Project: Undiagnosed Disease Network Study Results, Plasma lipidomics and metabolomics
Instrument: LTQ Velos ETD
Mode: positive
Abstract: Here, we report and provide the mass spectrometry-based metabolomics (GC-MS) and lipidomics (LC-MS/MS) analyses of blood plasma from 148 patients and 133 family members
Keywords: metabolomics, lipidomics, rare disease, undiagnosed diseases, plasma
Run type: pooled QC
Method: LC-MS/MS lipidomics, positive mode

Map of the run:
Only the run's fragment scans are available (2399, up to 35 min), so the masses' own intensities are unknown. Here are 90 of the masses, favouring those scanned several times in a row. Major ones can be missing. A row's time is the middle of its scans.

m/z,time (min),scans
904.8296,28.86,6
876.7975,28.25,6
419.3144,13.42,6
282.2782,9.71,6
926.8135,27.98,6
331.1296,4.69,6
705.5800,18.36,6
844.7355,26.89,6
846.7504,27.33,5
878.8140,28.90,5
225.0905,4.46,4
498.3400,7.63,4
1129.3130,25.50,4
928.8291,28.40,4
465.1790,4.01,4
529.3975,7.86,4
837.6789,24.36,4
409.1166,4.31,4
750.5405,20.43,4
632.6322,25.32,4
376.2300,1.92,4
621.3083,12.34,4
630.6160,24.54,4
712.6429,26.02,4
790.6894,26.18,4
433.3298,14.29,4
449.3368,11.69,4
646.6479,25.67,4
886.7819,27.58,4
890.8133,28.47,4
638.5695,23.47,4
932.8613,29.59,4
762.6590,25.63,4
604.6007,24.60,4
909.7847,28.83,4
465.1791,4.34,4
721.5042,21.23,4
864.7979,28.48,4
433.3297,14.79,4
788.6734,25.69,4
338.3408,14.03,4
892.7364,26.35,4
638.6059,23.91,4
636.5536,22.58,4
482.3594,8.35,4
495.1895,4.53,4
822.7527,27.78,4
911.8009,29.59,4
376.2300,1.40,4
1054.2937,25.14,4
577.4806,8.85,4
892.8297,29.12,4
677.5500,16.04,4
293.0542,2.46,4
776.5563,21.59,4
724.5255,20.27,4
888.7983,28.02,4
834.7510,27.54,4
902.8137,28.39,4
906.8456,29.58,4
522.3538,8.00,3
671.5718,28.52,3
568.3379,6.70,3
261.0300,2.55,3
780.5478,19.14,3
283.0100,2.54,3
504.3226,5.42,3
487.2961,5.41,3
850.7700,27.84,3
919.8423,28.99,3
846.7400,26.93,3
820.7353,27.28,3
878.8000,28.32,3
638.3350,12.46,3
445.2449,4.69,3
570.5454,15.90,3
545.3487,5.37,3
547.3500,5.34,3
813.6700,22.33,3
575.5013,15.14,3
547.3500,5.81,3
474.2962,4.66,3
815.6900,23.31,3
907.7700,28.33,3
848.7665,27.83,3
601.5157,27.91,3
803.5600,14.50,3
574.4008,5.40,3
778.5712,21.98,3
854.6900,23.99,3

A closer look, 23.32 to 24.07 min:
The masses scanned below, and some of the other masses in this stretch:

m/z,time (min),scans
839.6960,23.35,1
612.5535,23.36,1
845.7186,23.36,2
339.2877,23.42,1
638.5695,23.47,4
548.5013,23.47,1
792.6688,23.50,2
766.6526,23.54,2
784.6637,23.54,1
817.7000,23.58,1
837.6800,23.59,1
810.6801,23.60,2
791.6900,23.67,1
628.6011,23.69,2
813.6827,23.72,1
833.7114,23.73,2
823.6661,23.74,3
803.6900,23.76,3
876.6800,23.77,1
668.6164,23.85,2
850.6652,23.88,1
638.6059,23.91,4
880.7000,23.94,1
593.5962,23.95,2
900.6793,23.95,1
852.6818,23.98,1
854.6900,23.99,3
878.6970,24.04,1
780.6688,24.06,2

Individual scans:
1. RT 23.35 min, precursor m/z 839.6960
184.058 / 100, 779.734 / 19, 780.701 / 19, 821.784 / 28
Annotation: Ion formula probably C49H96N2O6P+. A better scan would help confirm this. Much of the strong signal is not assigned to this ion.

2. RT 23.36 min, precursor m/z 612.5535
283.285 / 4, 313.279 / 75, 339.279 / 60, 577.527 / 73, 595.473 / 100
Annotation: Ion formula probably C37H74NO5+. A better scan would help confirm this.

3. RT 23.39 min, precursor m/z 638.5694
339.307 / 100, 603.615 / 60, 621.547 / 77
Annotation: Ion formula probably C39H76NO5+.

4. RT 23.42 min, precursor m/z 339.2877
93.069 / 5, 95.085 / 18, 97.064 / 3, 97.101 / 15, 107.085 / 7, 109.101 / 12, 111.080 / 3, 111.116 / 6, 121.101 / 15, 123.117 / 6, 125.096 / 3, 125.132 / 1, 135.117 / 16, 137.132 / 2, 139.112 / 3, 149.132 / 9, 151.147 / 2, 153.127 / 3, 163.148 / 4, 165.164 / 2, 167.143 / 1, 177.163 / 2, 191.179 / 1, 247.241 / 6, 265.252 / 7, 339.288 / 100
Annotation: Composition C21H39O3+; not identified further. Estimated probability 1.00.

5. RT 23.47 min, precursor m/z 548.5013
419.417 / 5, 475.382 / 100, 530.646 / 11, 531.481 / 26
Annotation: Composition C35H66NO3+; not identified further. A better scan would help confirm this. Much of the strong signal is not assigned to this ion.

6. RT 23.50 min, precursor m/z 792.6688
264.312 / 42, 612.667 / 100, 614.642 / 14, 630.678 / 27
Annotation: Composition C48H90NO7+; not identified further. A better scan would help confirm this.

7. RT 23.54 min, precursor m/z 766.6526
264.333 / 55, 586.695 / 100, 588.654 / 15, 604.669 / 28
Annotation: Composition C46H88NO7+; not identified further. A better scan would help confirm this. Much of the strong signal is not assigned to this ion.

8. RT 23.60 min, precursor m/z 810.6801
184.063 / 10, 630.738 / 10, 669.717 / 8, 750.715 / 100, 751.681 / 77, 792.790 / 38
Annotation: Ion formula probably C48H92NO8+. A better scan would help confirm this.

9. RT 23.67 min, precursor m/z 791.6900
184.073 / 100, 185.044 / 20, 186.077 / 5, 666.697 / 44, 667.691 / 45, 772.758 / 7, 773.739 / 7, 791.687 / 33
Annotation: A weak lead: PE-Cer 43:0;O2, C45H93N2O6P, [M+H]+. What was isolated is the M+2 isotope of that ion. Estimated probability 0.54.

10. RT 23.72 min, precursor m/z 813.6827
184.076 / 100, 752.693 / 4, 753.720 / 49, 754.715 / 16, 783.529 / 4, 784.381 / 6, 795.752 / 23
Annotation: Likely the lipid SM 42:2;O2 (C47H93N2O6P, [M+H]+). Estimated probability 0.81.

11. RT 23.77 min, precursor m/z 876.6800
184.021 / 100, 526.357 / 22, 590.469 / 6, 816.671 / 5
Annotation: Ion formula probably C52H95NO7P+. A better scan would help confirm this. Much of the strong signal is not assigned to this ion.

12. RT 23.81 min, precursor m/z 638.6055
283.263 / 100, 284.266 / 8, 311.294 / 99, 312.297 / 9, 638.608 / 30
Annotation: Ion formula probably C40H80NO4+. Estimated probability 0.84.

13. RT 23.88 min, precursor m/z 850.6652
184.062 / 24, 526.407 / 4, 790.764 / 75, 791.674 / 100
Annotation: Ion formula probably C50H93NO7P+. A better scan would help confirm this.

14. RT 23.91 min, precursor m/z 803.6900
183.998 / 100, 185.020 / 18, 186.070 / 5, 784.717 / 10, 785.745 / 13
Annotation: Ion formula probably C46H94N2O6P+. What was isolated is the M+2 isotope of that ion.

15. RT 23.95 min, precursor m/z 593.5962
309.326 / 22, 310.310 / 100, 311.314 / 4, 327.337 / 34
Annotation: Assigned ions: 327.337 C20H43N2O+, 310.310 C20H40NO+, 309.326 C20H41N2+. Likely CCCCCCCCCCCCCCCCCC(=O)NCCNC(=O)CCCCCCCCCCCCCCCCC or a close isomer (C38H76N2O2, [M+H]+). Estimated probability 0.75. Likely class: Fatty Acyls.

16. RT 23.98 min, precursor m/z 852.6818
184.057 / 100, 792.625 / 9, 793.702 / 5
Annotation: Ion formula probably C50H95NO7P+. A better scan would help confirm this.

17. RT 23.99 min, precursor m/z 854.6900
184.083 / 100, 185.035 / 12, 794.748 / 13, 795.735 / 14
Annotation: Ion formula probably C50H95NO7P+. What was isolated is the M+2 isotope of that ion.

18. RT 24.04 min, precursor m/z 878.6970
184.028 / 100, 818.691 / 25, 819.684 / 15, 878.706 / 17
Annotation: Likely the lipid PC O-44:5 (C52H96NO7P, [M+H]+). A better scan would help confirm this. Estimated probability 0.75.

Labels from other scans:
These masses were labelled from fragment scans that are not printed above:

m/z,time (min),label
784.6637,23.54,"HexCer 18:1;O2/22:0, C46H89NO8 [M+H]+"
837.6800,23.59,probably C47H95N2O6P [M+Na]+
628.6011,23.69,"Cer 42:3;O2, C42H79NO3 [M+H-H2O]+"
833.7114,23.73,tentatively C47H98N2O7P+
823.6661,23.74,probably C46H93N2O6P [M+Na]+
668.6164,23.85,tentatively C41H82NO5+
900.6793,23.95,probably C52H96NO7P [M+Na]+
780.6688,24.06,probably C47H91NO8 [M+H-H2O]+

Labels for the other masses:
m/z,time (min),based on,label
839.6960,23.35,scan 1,tentatively C49H96N2O6P+ (the spectrum may be mixed)
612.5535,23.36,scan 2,tentatively C37H74NO5+
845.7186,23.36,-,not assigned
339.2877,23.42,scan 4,C21H39O3+
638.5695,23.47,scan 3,tentatively C39H76NO5+
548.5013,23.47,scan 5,probably C35H66NO3+ (the spectrum may be mixed)
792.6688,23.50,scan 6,probably C48H90NO7+
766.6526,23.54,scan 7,probably C46H88NO7+ (the spectrum may be mixed)
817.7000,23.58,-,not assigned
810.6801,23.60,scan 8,tentatively C48H92NO8+
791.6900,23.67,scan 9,perhaps an isotope peak of C45H94N2O6P+
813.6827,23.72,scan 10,"likely SM 42:2;O2, C47H93N2O6P [M+H]+"
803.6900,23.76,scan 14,perhaps an isotope peak of C46H94N2O6P+
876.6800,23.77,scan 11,tentatively C52H95NO7P+ (the spectrum may be mixed)
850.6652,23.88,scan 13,tentatively C50H93NO7P+
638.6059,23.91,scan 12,tentatively C40H80NO4+
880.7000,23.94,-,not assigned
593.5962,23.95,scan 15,"likely CCCCCCCCCCCCCCCCCC(=O)NCCNC(=O)CCCCCCCCCCCCCCCCC or an isomer, C38H76N2O2 [M+H]+, usually a lab contaminant"
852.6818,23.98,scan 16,tentatively C50H95NO7P+
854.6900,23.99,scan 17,perhaps an isotope peak of C50H95NO7P+
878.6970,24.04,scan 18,"likely PC O-44:5, C52H96NO7P [M+H]+"